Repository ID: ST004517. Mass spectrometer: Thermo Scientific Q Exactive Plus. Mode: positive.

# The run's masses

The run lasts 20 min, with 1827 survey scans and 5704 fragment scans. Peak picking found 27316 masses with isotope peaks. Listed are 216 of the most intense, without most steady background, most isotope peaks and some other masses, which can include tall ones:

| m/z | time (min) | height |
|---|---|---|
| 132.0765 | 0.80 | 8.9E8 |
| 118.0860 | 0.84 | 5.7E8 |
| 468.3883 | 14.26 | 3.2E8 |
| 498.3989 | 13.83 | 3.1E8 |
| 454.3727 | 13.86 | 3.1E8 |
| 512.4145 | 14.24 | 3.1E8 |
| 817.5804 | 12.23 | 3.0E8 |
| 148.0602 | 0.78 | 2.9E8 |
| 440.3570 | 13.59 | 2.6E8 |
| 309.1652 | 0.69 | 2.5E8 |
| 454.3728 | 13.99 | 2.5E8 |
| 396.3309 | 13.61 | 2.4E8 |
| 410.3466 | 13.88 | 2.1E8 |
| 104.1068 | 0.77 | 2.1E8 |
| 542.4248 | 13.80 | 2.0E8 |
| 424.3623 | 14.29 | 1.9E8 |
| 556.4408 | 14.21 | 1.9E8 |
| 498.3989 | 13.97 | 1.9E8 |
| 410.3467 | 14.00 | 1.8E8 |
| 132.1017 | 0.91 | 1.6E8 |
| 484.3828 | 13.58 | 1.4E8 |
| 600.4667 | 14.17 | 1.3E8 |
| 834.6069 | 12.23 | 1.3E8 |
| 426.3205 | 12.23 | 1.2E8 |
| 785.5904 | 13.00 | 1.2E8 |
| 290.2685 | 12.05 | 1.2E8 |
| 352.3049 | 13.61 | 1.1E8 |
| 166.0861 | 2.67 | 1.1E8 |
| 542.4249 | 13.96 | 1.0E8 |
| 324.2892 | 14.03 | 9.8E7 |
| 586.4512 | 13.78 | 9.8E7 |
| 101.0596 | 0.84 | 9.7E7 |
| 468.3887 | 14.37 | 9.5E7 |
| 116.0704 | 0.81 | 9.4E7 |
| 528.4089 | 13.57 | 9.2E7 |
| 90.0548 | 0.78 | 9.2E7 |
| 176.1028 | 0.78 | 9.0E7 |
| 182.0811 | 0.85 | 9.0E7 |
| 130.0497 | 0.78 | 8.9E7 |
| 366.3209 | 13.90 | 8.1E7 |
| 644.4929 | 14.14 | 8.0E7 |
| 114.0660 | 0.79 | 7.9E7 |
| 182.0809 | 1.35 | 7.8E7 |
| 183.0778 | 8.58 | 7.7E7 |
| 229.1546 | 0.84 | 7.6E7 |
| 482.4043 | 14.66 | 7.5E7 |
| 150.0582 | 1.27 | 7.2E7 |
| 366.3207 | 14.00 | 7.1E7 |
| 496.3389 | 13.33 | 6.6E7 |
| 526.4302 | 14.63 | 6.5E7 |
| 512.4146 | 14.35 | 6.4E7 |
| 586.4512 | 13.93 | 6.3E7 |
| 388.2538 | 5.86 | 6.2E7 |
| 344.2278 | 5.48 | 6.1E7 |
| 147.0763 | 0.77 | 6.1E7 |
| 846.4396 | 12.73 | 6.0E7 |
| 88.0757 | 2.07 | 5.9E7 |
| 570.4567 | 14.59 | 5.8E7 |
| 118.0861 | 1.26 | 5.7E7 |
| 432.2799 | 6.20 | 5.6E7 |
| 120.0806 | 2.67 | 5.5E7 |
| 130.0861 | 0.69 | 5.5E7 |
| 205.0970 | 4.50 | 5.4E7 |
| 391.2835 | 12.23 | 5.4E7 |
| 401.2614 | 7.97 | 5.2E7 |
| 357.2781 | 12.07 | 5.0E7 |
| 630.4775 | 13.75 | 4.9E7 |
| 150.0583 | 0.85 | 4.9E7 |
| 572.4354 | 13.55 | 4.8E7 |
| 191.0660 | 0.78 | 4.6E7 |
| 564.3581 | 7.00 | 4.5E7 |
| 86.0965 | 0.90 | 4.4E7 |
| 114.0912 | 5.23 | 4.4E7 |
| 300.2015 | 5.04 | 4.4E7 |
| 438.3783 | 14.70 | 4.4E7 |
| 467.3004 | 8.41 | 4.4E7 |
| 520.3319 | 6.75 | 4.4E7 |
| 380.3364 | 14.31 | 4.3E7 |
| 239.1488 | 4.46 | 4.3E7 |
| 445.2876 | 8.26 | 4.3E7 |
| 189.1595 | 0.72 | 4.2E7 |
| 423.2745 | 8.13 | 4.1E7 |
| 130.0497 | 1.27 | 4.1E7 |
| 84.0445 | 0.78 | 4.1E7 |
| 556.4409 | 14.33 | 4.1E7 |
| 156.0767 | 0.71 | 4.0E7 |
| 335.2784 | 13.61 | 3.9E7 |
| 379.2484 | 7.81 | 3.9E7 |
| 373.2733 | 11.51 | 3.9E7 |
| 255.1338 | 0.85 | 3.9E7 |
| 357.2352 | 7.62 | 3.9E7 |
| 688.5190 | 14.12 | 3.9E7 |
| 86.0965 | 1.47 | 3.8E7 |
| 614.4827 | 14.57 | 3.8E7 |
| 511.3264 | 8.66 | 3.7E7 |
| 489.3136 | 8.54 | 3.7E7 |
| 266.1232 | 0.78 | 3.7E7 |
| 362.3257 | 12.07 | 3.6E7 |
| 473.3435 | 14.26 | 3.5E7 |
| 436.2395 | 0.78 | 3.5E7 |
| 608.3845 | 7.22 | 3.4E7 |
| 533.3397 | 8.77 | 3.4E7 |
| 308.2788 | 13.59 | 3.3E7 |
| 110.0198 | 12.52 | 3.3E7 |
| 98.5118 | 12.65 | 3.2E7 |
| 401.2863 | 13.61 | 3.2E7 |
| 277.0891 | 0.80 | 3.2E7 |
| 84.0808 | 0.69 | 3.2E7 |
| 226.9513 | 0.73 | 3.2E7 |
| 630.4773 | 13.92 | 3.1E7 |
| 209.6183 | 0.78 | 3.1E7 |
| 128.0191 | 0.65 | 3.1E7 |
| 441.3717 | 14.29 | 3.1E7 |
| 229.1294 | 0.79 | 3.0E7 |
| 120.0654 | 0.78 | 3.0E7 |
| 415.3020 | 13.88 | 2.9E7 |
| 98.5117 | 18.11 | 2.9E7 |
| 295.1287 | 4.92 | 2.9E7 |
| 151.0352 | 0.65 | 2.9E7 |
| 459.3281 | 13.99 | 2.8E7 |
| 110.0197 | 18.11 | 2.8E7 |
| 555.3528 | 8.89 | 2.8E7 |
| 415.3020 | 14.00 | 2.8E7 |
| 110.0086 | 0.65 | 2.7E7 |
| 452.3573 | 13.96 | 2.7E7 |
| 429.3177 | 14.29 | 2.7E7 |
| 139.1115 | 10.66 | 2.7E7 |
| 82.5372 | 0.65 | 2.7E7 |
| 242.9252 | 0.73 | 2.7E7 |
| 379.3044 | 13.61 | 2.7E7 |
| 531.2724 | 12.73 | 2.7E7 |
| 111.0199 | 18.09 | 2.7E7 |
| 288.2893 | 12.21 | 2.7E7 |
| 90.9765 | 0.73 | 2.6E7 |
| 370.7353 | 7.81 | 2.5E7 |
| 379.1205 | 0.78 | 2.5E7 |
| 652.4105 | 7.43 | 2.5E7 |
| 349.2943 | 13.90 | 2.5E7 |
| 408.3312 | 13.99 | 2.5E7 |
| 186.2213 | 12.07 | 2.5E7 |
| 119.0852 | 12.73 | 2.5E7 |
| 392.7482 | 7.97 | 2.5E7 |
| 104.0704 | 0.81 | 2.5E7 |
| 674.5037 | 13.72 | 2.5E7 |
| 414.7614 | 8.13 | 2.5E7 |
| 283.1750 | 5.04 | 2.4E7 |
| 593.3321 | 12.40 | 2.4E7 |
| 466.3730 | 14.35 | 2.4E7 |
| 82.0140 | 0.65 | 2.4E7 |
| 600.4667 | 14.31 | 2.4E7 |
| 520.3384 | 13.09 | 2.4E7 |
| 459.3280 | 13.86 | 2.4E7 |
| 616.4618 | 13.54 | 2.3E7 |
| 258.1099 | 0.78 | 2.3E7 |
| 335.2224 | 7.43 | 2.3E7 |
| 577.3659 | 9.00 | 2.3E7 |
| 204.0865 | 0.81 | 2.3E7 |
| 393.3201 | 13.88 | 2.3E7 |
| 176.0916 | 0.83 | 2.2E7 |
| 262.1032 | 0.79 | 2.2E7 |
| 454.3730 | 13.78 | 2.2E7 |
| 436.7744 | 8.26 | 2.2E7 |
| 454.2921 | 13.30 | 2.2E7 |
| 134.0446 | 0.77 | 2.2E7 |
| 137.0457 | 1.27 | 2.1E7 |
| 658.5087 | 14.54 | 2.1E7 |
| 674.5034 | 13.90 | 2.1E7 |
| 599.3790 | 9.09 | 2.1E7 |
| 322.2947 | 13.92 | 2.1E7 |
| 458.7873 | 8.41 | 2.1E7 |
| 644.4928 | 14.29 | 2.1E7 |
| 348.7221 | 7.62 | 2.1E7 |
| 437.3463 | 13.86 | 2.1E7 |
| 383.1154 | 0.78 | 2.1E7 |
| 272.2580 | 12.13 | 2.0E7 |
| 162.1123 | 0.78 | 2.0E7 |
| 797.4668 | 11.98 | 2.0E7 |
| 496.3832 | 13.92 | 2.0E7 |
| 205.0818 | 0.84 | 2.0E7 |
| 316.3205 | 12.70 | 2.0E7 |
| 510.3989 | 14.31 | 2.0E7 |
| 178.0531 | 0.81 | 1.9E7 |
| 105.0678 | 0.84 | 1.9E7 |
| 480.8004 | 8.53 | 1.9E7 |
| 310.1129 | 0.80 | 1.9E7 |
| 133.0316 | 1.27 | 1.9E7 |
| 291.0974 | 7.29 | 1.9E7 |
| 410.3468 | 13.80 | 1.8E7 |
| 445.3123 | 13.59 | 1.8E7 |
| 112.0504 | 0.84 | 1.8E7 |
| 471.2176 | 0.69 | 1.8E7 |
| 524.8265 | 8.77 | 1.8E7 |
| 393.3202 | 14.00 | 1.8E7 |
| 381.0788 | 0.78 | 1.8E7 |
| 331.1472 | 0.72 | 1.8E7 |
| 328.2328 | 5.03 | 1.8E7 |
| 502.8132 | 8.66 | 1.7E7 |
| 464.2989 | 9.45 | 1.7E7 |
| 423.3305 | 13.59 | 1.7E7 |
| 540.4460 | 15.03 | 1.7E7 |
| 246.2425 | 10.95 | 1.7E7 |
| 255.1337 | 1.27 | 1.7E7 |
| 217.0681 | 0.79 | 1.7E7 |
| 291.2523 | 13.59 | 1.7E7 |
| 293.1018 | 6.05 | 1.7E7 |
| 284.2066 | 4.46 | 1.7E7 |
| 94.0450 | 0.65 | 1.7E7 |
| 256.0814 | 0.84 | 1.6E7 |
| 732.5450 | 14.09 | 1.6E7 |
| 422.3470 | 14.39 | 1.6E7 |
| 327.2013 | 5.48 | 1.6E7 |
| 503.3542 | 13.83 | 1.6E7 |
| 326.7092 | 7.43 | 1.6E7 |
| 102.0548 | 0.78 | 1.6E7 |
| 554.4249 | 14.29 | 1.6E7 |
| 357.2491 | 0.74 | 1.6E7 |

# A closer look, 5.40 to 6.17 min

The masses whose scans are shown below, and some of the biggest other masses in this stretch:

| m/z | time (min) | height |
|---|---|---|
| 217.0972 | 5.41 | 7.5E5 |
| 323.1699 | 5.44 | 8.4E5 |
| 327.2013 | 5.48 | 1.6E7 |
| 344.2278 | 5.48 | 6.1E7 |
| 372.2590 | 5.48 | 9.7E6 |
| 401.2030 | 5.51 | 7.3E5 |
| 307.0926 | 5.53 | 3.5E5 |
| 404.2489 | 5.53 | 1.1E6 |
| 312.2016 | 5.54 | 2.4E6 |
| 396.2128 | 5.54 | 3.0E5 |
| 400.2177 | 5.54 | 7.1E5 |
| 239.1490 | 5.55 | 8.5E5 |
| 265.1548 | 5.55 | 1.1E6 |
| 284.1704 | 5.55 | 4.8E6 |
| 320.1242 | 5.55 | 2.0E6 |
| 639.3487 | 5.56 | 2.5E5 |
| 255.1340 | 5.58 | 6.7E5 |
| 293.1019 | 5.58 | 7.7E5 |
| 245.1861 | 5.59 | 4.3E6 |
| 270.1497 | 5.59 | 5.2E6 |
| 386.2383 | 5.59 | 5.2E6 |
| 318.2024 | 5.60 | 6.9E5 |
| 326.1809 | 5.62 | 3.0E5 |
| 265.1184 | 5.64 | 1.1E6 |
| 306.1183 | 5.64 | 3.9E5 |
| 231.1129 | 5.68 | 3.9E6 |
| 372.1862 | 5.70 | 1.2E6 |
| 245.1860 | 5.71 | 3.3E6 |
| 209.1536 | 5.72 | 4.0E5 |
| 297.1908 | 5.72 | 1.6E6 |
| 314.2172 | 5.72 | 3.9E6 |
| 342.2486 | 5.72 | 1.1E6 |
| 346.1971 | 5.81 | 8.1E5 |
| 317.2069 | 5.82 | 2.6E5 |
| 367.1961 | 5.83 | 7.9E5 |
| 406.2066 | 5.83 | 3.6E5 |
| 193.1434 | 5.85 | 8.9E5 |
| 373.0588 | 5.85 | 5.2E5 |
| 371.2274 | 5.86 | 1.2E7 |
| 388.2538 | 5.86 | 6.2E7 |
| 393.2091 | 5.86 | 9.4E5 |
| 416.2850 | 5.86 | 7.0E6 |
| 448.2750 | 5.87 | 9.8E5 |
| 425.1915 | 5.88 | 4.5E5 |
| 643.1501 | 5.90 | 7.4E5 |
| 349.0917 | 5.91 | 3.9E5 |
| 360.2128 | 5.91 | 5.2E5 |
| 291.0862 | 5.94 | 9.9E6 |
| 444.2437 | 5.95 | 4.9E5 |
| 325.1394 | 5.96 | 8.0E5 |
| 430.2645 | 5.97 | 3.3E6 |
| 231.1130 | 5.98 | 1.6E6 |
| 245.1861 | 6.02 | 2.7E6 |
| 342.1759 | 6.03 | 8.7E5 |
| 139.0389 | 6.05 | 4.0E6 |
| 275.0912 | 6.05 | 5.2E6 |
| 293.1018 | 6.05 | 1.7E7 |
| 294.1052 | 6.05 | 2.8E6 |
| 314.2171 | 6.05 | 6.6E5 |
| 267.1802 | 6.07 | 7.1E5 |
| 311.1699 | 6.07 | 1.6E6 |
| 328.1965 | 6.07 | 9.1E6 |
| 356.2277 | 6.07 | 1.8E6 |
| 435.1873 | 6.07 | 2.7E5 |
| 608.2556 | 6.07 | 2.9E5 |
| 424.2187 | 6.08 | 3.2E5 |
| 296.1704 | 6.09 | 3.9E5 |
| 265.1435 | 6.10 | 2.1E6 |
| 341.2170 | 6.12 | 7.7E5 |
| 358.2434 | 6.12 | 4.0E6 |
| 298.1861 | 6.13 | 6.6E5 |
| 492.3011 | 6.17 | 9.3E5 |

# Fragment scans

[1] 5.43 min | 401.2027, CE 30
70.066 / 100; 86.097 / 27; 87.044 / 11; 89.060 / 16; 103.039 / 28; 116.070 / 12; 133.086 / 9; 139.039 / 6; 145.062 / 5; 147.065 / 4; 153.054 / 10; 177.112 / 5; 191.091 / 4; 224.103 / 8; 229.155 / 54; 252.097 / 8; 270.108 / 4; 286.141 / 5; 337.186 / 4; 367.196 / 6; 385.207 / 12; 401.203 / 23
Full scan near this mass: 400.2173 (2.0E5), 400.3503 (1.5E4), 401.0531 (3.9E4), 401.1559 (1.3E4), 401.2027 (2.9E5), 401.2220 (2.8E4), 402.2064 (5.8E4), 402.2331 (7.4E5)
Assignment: Ion C17H29N4O7+, likely [M+H]+ of C17H28N4O7; structure open. Confidence 0.95. Likely class: Polypeptides.
Structure candidates for C17H28N4O7 [M+H]+, most likely first: CCC(C)C(NC(=O)C1CCCN1C(=O)CNC(=O)C(N)CC(=O)O)C(=O)O (in silico): 0.09; CC(C)CC(NC(=O)C1CCCN1C(=O)CNC(=O)C(N)CC(=O)O)C(=O)O (in silico): 0.04; not listed: 0.87

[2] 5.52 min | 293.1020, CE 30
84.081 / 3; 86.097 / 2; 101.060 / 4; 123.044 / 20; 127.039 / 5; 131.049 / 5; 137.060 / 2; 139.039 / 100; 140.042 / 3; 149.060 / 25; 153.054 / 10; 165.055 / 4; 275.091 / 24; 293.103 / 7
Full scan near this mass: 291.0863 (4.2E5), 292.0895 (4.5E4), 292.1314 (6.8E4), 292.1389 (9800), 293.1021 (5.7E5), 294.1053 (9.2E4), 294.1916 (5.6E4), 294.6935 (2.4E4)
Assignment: Tentatively Oc1cc(O)c(CC(O)Cc2ccc(O)c(O)c2)c(O)c1 or a related isomer (C15H16O6, [M+H]+). Confidence 0.52. Likely class: Linear 1,3-diarylpropanoids.
Structure candidates for C15H16O6 [M+H]+, most likely first: Oc1cc(O)c(CC(O)Cc2ccc(O)c(O)c2)c(O)c1: 0.39; Oc1cc(O)c(CCC(O)c2cccc(O)c2O)c(O)c1: 0.05; Oc1cc(O)cc(CC(O)Cc2c(O)cc(O)cc2O)c1: 0.04; not listed: 0.52

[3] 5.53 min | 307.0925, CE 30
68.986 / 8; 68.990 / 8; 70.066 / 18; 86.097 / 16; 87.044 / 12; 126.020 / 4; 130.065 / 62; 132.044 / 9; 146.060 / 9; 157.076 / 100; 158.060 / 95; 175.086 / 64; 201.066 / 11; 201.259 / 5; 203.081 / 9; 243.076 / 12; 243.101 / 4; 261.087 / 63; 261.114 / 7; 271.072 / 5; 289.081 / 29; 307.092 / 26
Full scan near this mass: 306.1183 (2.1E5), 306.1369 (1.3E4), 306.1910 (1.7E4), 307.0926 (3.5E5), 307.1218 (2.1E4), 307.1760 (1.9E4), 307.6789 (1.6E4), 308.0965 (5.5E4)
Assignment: Ion C14H15N2O6+, likely [M+H]+ of C14H14N2O6; structure open. Confidence 0.96.

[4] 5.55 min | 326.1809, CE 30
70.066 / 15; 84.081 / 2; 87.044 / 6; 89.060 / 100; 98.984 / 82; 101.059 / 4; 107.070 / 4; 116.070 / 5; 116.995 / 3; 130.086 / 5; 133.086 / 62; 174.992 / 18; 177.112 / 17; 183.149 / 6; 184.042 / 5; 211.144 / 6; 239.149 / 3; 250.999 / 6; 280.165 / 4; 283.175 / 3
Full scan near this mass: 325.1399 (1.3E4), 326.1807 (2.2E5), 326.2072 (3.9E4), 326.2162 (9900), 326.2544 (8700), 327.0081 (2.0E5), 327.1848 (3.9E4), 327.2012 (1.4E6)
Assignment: Ion C13H28NO8+, likely [M+H]+ of C13H27NO8; structure open. Confidence 0.72.
Structure candidates for C13H27NO8 [M+H]+, most likely first: NC(=O)OCCOCCOCCOCCOCCOCCO: 0.45; not listed: 0.55

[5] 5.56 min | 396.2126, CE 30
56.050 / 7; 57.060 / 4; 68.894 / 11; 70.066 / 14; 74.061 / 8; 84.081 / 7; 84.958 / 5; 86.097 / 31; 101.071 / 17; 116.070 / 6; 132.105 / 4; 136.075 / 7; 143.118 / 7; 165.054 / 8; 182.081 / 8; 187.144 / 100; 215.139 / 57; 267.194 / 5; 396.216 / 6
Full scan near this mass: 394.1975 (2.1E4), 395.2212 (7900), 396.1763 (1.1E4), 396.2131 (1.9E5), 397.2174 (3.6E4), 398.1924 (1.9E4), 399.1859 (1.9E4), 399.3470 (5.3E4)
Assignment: Ion C19H30N3O6+, likely [M+H]+ of C19H29N3O6; structure open. Confidence 0.98. Likely class: Polypeptides.
Structure candidates for C19H29N3O6 [M+H]+, most likely first: Thr-Leu-Tyr, CC(C)CC(NC(=O)C(N)C(C)O)C(=O)NC(Cc1ccc(O)cc1)C(=O)O: 0.27; Thr-Ile-Tyr, CCC(C)C(NC(=O)C(N)C(C)O)C(=O)NC(Cc1ccc(O)cc1)C(=O)O: 0.11; not listed: 0.62

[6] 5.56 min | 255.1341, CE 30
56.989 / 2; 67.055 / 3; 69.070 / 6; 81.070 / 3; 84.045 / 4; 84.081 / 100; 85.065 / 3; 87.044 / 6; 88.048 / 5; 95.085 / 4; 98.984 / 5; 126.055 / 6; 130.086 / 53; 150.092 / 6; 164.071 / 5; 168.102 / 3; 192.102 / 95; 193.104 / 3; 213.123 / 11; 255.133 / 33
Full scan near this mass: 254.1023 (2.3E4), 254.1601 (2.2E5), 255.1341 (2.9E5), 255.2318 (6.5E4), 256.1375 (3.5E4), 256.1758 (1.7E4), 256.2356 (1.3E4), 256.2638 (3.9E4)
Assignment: Ion C12H19N2O4+, likely [M+H]+ of C12H18N2O4; structure open. Confidence 0.96. Likely class: Carboxylic acids and derivatives.
Structure candidates for C12H18N2O4 [M+H]+, most likely first: Pyridosine, Cc1cc(=O)c(O)cn1CCCCC(N)C(=O)O: 0.18; 6-(2-acetyl-3-hydroxypyrrol-1-yl)-2-aminohexanoic acid, CC(=O)c1c(O)ccn1CCCCC(N)C(=O)O: 0.03; not listed: 0.79

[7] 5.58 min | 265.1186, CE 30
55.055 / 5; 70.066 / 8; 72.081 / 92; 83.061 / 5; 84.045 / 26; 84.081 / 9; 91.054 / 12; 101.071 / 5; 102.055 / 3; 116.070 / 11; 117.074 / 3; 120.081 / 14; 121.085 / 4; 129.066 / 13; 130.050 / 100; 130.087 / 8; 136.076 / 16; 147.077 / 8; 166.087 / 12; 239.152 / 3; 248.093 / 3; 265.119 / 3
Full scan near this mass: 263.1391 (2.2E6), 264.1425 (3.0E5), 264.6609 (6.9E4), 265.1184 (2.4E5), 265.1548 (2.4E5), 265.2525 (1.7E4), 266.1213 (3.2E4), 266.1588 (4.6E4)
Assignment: C13H16N2O4, [M+H]+: Phenylacetylglutamine or an isomer (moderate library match). C(N)(=O)CCC(NC(=O)Cc1ccccc1)C(=O)O. Belongs to Organic acids and derivatives / Carboxylic acids and derivatives.

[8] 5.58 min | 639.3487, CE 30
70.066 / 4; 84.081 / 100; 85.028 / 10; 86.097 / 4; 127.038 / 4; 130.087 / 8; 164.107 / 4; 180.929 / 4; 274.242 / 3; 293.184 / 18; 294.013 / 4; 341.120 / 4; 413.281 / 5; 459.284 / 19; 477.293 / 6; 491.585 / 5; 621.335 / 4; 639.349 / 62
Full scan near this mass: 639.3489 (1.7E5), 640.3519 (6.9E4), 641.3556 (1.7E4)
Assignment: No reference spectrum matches. No formula scored well. Mass differences fit C6H12O6 to 459.284. Fragments with one fitting formula: 130.087 C6H12NO2+, 85.028 C4H5O2+, 84.081 C5H10N+. Often a marker: 84.081 (lysine or pipecolate immonium); isomers are possible.

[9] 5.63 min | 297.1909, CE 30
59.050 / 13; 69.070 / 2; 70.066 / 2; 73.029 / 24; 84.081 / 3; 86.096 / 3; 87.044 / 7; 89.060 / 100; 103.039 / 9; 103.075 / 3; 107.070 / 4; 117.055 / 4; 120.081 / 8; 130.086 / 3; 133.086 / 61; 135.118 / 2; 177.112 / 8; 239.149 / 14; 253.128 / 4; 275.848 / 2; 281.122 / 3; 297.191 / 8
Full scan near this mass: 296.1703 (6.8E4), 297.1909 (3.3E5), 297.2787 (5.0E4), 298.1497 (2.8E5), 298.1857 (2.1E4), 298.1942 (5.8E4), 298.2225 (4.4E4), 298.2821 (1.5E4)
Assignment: Ion C13H29O7+, likely [M+H]+ of C13H28O7; structure open. Confidence 0.95. Likely class: Organooxygen compounds.
Structure candidates for C13H28O7 [M+H]+, most likely first: hexaethylene glycol monomethyl ether, COCCOCCOCCOCCOCCOCCO: 0.19; CC(CO)OCCOCCOCCOCCOCCO (in silico): 0.11; OCCCOCCOCCOCCOCCOCCO: 0.10; CC(O)COCCOCCOCCOCCOCCO: 0.09; not listed: 0.51

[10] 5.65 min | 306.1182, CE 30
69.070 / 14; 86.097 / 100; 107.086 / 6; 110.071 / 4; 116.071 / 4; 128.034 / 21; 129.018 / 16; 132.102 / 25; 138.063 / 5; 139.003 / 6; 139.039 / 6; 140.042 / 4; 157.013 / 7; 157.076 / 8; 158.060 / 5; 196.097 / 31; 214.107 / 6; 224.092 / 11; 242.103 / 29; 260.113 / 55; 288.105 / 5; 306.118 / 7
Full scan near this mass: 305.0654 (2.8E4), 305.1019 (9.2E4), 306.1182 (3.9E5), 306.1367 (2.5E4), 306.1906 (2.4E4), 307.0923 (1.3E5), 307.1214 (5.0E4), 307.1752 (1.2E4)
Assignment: The ion is C12H20NO8+. Confidence 1.00. Likely class: Carboxylic acids and derivatives.

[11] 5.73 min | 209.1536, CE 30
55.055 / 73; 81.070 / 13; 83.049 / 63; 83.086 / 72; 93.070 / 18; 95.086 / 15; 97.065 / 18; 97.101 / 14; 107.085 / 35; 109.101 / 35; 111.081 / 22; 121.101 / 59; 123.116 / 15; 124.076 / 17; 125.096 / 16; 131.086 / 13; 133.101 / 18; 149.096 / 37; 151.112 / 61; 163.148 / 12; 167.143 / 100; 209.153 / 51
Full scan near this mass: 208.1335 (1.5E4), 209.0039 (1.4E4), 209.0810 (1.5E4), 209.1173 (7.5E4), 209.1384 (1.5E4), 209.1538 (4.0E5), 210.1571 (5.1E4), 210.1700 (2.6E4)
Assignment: The ion is C13H21O2+. Confidence 1.00.

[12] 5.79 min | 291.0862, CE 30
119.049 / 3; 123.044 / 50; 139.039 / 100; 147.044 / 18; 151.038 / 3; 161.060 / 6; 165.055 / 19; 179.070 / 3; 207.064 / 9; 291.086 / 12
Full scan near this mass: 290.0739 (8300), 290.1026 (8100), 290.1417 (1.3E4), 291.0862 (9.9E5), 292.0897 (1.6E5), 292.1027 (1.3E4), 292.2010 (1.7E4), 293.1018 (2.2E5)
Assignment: [M+H]+ of epicatechin (C15H14O6); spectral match. c1cc(C2Oc3cc(O)cc(O)c3CC2O)cc(O)c1O Could also be 3`,4,4`,5,7-Pentahydroxyflavan (Oc1cc(O)c2c(c1)OC(c1ccc(O)c(O)c1)CC2O). Compound class: Phenylpropanoids and polyketides / Flavonoids.

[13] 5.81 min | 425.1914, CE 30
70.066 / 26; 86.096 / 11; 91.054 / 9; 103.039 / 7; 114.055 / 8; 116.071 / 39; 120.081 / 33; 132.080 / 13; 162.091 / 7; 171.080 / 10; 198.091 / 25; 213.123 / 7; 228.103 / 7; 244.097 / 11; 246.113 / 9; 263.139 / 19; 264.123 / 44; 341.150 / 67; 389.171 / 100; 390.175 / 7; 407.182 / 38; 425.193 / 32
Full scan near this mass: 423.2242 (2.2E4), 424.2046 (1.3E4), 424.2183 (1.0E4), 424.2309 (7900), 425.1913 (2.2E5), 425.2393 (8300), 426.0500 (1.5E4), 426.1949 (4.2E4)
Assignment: Ion C20H29N2O8+, likely [M+H]+ of C20H28N2O8; structure open. Confidence 0.94. Likely class: Carboxylic acids and derivatives.
Structure candidates for C20H28N2O8 [M+H]+, most likely first: O=C(CNC(Cc1ccccc1)C(=O)N1CCCC1C(=O)O)C(O)C(O)C(O)CO (in silico): 0.13; O=C(O)C1CCCN1C(=O)C(Cc1ccccc1)NCC1(O)OC(CO)C(O)C1O (in silico): 0.04; not listed: 0.83

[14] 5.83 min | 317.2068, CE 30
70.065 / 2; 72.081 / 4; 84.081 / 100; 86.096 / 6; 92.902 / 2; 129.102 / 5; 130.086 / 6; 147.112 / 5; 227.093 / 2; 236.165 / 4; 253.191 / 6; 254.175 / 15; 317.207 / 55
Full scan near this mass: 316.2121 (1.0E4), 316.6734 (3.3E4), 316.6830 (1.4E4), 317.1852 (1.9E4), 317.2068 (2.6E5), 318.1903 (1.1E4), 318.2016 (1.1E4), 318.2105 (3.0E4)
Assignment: Ion C15H29N2O5+, likely [M+H]+ of C15H28N2O5; structure open. Confidence 0.98. Likely class: Carboxylic acids and derivatives.
Structure candidates for C15H28N2O5 [M+H]+, most likely first: 9-[[(5S)-5-amino-5-carboxypentyl]amino]-9-oxononanoic acid, NC(CCCCNC(=O)CCCCCCCC(=O)O)C(=O)O: 0.34; 9-[[(1S)-5-amino-1-carboxypentyl]amino]-9-oxononanoic acid, NCCCCC(NC(=O)CCCCCCCC(=O)O)C(=O)O (in silico): 0.13; not listed: 0.53

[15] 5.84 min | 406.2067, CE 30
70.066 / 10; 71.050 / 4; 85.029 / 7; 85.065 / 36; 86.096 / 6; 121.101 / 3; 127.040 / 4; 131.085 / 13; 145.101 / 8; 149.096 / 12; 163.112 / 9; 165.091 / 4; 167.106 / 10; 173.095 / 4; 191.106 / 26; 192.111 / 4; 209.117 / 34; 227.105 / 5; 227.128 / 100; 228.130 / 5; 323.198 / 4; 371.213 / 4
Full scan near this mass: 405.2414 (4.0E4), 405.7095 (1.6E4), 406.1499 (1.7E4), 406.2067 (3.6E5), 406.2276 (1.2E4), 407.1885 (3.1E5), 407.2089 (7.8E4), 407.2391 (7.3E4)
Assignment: The ion is C18H32NO9+. Confidence 1.00. Likely class: Fatty Acyls.

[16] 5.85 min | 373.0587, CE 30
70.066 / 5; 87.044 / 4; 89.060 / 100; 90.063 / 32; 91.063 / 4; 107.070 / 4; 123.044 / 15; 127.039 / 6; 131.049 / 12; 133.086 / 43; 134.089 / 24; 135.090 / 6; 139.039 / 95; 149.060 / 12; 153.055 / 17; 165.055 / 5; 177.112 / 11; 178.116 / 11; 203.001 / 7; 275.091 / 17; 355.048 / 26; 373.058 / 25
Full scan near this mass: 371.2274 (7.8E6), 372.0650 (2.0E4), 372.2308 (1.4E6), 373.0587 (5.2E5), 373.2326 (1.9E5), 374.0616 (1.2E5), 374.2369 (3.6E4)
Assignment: Best ion formula, uncertain: C15H17O9S+. Confidence 0.56.

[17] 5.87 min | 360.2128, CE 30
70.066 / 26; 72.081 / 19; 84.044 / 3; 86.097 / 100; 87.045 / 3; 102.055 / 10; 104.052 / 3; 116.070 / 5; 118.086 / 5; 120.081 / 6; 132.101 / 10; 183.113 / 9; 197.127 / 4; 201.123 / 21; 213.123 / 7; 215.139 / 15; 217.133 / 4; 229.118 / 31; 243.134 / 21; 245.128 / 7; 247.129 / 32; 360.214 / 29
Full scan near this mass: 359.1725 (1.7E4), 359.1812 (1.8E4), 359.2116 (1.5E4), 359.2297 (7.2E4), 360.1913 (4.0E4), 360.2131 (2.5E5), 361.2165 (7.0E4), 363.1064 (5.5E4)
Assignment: Ion C16H30N3O6+, likely [M+H]+ of C16H29N3O6; structure open. Confidence 0.98.
Structure candidates for C16H29N3O6 [M+H]+, most likely first: Ile-Glu-Val, CCC(C)C(N)C(=O)NC(CCC(=O)O)C(=O)NC(C(=O)O)C(C)C: 0.43; Leu-Glu-Val, CC(C)CC(N)C(=O)NC(CCC(=O)O)C(=O)NC(C(=O)O)C(C)C: 0.09; not listed: 0.48

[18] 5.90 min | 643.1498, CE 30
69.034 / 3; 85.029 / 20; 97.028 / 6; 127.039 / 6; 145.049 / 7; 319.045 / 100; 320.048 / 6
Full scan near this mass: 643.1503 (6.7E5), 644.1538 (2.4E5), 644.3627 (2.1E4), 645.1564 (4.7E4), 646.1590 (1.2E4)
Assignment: Myricetin 3,3'-digalactoside, O=c1c(OC2OC(CO)C(O)C(O)C2O)c(-c2cc(O)c(O)c(OC3OC(CO)C(O)C(O)C3O)c2)oc2cc(O)cc(O)c12 or a close isomer (C27H30O18, [M+H]+). Confidence 0.91. Likely class: Flavonoids.

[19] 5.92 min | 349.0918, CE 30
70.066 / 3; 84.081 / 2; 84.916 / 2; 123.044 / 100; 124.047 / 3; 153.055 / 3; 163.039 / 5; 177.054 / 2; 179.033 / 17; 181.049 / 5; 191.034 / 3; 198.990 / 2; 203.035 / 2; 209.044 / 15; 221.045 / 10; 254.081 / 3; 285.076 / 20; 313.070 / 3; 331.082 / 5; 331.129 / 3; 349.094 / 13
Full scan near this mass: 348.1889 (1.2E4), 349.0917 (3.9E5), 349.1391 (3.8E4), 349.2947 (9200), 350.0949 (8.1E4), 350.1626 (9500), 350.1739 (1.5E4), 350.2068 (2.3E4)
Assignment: Ion C17H17O8+, likely [M+H]+ of C17H16O8; structure open. Confidence 0.98. Likely class: Flavonoids.
Structure candidates for C17H16O8 [M+H]+, most likely first: Dryopteric acid, O=C(O)CC1c2c(O)cc(O)cc2OC(c2ccc(O)c(O)c2)C1O: 0.27; not listed: 0.73

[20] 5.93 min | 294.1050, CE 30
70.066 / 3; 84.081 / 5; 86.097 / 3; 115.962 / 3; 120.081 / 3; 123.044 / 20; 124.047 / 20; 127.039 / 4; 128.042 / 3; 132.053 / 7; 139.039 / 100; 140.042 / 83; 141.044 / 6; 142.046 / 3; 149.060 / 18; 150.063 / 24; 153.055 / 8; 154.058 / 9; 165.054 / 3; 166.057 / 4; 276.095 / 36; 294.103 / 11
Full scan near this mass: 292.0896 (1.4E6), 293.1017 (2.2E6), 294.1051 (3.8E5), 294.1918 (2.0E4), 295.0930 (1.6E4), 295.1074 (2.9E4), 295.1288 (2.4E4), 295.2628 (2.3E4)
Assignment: The ion is C15H17O6+. What was isolated is the M+1 isotope of that ion.

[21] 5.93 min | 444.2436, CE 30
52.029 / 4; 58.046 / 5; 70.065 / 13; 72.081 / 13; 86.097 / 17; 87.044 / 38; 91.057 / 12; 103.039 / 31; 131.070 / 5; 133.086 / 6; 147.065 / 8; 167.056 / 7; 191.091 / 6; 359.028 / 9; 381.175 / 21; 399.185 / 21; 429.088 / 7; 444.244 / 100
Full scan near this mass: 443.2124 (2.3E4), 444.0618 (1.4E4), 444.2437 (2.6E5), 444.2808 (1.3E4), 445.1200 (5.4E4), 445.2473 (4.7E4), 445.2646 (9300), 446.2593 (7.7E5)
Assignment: Best ion formula, uncertain: C18H38NO11+. Confidence 0.87. Likely class: Carboxylic acids and derivatives.

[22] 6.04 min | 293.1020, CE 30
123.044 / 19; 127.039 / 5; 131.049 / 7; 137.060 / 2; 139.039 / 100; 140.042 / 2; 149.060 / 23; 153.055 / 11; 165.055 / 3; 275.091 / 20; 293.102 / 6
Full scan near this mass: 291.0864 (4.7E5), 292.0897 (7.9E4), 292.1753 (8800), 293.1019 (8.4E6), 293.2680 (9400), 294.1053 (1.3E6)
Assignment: Tentatively Oc1cc(O)c(CC(O)Cc2ccc(O)c(O)c2)c(O)c1 or a related isomer (C15H16O6, [M+H]+). Confidence 0.52. Likely class: Linear 1,3-diarylpropanoids.
Structure candidates for C15H16O6 [M+H]+, most likely first: Oc1cc(O)c(CC(O)Cc2ccc(O)c(O)c2)c(O)c1: 0.39; Oc1cc(O)c(CCC(O)c2cccc(O)c2O)c(O)c1: 0.05; Oc1cc(O)cc(CC(O)Cc2c(O)cc(O)cc2O)c1: 0.04; not listed: 0.52

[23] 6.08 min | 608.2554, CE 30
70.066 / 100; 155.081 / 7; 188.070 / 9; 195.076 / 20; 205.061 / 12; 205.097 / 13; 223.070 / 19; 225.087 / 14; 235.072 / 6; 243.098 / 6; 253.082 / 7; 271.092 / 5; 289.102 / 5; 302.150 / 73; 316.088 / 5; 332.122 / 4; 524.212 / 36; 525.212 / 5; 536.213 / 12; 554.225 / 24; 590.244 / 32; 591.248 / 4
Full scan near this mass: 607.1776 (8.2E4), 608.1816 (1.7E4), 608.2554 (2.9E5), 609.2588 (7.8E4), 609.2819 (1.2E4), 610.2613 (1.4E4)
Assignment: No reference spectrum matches. Formula candidates: C27H38N5O11+ 0.36. Mass differences fit H2O to 590.244, 3 H2O to 554.225. Fragments with one fitting formula: 155.081 C7H11N2O2+, 70.066 C4H8N+. Often a marker: 70.066 (proline immonium); isomers are possible.

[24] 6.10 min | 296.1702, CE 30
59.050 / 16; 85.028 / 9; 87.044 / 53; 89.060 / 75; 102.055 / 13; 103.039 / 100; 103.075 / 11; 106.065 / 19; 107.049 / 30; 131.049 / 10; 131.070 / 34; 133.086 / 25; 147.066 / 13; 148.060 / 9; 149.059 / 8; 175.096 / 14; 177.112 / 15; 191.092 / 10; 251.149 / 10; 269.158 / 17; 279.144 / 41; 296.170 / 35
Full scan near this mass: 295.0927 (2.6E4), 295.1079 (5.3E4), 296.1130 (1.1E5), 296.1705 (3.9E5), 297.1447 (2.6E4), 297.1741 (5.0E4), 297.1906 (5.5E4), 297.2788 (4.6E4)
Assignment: The ion is C12H26NO7+. Confidence 0.91.

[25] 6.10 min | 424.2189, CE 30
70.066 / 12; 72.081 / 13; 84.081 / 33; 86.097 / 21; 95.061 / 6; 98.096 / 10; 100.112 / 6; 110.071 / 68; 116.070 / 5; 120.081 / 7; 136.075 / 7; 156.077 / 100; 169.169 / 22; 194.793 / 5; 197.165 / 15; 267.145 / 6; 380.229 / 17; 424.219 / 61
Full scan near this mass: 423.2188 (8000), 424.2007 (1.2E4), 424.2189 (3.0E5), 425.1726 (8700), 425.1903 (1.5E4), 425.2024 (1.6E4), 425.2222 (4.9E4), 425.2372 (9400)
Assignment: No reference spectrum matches. No formula scored well. Mass differences fit CO2 to 380.229. Fragments with one fitting formula: 169.169 C10H21N2+, 156.077 C6H10N3O2+, 110.071 C5H8N3+, 86.097 C5H12N+, 84.081 C5H10N+. Often a marker: 110.071 (histidine immonium), 86.097 (leucine or isoleucine immonium), 84.081 (lysine or pipecolate immonium); isomers are possible.

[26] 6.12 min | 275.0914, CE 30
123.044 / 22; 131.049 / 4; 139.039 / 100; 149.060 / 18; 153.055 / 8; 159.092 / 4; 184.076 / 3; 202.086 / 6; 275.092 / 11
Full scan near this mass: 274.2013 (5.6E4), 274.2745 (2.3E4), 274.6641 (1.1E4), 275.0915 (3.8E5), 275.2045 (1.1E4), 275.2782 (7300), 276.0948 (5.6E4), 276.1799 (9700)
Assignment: Elutes with scan 22, and the two masses fit one molecule, C15H16O6, as [M+H]+ there and [M+H-H2O]+ here. The ion is then C15H15O5+.
Structure candidates for C15H14O5 [M+H]+, most likely first: Luteoliflavan, Oc1cc(O)c2c(c1)OC(c1ccc(O)c(O)c1)CC2: 0.11; Afzelechin, Oc1ccc(C2Oc3cc(O)cc(O)c3CC2O)cc1: 0.03; not listed: 0.86

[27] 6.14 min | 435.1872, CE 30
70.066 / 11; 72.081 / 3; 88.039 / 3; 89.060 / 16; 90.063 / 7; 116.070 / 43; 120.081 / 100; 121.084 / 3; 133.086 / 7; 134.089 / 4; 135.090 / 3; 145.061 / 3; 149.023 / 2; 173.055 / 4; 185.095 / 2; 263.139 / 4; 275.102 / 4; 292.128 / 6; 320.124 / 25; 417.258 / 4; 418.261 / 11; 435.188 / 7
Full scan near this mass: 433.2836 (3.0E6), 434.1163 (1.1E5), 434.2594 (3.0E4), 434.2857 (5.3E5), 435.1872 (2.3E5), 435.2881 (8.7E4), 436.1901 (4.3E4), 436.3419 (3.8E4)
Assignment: Ion C20H27N4O7+, likely [M+H]+ of C20H26N4O7; structure open. Confidence 0.94.
Structure candidates for C20H26N4O7 [M+H]+, most likely first: NC(CC(=O)O)C(=O)NCC(=O)NC(Cc1ccccc1)C(=O)N1CCCC1C(=O)O (in silico): 0.18; not listed: 0.82

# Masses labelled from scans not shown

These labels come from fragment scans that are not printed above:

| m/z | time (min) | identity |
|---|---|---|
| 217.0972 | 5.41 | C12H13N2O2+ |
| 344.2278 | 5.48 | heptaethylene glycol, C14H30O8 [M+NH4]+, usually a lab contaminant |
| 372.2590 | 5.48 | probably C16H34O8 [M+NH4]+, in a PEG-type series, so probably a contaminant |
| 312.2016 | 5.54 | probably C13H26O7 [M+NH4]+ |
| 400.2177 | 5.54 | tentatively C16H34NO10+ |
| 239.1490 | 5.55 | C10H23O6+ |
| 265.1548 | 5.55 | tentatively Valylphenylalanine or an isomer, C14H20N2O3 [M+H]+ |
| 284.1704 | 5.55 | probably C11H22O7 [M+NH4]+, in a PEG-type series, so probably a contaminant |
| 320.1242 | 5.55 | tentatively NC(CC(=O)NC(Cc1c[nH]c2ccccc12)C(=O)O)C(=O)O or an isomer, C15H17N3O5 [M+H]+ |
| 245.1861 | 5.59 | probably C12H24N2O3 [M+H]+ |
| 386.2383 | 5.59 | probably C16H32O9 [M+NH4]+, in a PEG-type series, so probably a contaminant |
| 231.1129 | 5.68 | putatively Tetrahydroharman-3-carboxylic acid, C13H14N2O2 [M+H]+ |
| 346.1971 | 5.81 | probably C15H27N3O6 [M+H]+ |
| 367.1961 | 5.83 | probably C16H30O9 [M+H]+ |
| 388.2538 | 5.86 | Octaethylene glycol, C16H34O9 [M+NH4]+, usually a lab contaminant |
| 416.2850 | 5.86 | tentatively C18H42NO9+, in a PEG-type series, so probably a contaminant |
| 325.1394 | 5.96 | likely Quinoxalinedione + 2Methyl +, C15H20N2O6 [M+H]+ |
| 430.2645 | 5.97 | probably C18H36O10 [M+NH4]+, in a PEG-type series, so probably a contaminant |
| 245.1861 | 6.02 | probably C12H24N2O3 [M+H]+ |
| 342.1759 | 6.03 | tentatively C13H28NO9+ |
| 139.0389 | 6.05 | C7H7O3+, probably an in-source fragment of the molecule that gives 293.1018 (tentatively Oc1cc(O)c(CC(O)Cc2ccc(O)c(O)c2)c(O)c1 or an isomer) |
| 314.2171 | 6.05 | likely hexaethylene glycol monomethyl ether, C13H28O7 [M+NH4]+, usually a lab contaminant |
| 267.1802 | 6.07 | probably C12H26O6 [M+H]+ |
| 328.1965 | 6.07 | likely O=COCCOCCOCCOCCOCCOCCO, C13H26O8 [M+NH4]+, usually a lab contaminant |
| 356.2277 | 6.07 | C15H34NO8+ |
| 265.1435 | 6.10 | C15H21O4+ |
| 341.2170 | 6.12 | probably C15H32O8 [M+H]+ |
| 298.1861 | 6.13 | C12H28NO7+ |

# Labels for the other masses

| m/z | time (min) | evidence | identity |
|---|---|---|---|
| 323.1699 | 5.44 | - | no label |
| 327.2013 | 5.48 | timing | probably [M+H]+ of the molecule that gives 344.2278 (heptaethylene glycol), usually a lab contaminant |
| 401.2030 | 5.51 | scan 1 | probably C17H28N4O7 [M+H]+ |
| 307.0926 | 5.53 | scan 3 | probably C14H14N2O6 [M+H]+ |
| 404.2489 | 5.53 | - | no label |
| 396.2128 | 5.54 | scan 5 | probably C19H29N3O6 [M+H]+ |
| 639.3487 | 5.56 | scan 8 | no label |
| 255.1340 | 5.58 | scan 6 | probably C12H18N2O4 [M+H]+ |
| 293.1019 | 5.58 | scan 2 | tentatively Oc1cc(O)c(CC(O)Cc2ccc(O)c(O)c2)c(O)c1 or an isomer, C15H16O6 [M+H]+ |
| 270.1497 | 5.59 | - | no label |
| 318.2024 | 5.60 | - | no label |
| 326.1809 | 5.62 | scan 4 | probably C13H27NO8 [M+H]+ |
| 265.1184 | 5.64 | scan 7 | tentatively Phenylacetylglutamine or an isomer, C13H16N2O4 [M+H]+ |
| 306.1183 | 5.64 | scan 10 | C12H20NO8+ |
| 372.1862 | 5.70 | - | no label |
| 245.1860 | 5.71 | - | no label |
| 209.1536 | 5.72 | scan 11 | C13H21O2+ |
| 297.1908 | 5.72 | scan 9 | probably C13H28O7 [M+H]+ |
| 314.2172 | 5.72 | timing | probably [M+NH4]+ of the molecule that gives 297.1908 (C13H28O7) |
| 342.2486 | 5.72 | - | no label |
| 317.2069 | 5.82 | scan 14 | probably C15H28N2O5 [M+H]+ |
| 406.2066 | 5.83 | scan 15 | C18H32NO9+ |
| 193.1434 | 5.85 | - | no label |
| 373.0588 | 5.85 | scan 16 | tentatively C15H17O9S+ |
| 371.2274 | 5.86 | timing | probably [M+H]+ of the molecule that gives 388.2538 (Octaethylene glycol), usually a lab contaminant |
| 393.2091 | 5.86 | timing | probably [M+Na]+ of the molecule that gives 388.2538 (Octaethylene glycol), usually a lab contaminant |
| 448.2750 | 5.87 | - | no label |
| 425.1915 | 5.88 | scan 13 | probably C20H28N2O8 [M+H]+ |
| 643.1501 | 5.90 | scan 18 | Myricetin 3,3'-digalactoside or an isomer, C27H30O18 [M+H]+ |
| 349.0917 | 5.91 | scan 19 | probably C17H16O8 [M+H]+ |
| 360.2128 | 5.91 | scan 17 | probably C16H29N3O6 [M+H]+ |
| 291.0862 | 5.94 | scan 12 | putatively epicatechin or an isomer, C15H14O6 [M+H]+ |
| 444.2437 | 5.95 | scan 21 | tentatively C18H38NO11+ |
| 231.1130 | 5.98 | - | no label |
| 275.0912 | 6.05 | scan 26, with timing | probably [M+H-H2O]+ of the molecule that gives 293.1018 (tentatively Oc1cc(O)c(CC(O)Cc2ccc(O)c(O)c2)c(O)c1 or an isomer) |
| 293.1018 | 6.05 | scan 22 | tentatively Oc1cc(O)c(CC(O)Cc2ccc(O)c(O)c2)c(O)c1 or an isomer, C15H16O6 [M+H]+ |
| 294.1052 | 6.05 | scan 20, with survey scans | probably an isotope peak of 293.1018 |
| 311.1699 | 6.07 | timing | probably [M+H]+ of the molecule that gives 328.1965 (likely O=COCCOCCOCCOCCOCCOCCO), usually a lab contaminant |
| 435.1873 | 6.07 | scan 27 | probably C20H26N4O7 [M+H]+ |
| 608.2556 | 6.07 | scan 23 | no label |
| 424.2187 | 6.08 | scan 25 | no label |
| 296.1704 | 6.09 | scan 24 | C12H26NO7+ |
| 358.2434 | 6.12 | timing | probably [M+NH4]+ of the molecule that gives 341.2170 (C15H32O8) |
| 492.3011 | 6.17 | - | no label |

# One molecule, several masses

- At 5.48 min, 2 masses probably come from one molecule, heptaethylene glycol (C14H30O8), usually a lab contaminant: 344.2278 [M+NH4]+ and 327.2013 [M+H]+.
- At 5.72 min, 2 masses probably come from one molecule, C13H28O7: 297.1908 [M+H]+ and 314.2172 [M+NH4]+.
- At 5.86 min, 3 masses probably come from one molecule, Octaethylene glycol (C16H34O9), usually a lab contaminant: 388.2538 [M+NH4]+, 371.2274 [M+H]+ and 393.2091 [M+Na]+.
- At 6.05 min, 3 masses probably come from one molecule, tentatively Oc1cc(O)c(CC(O)Cc2ccc(O)c(O)c2)c(O)c1 or an isomer (C15H16O6): 293.1018 [M+H]+, 275.0912 [M+H-H2O]+ and 139.0389 fragment.
- At 6.07 min, 2 masses probably come from one molecule, likely O=COCCOCCOCCOCCOCCOCCO (C13H26O8), usually a lab contaminant: 328.1965 [M+NH4]+ and 311.1699 [M+H]+.
- At 6.12 min, 2 masses probably come from one molecule, C15H32O8: 341.2170 [M+H]+ and 358.2434 [M+NH4]+.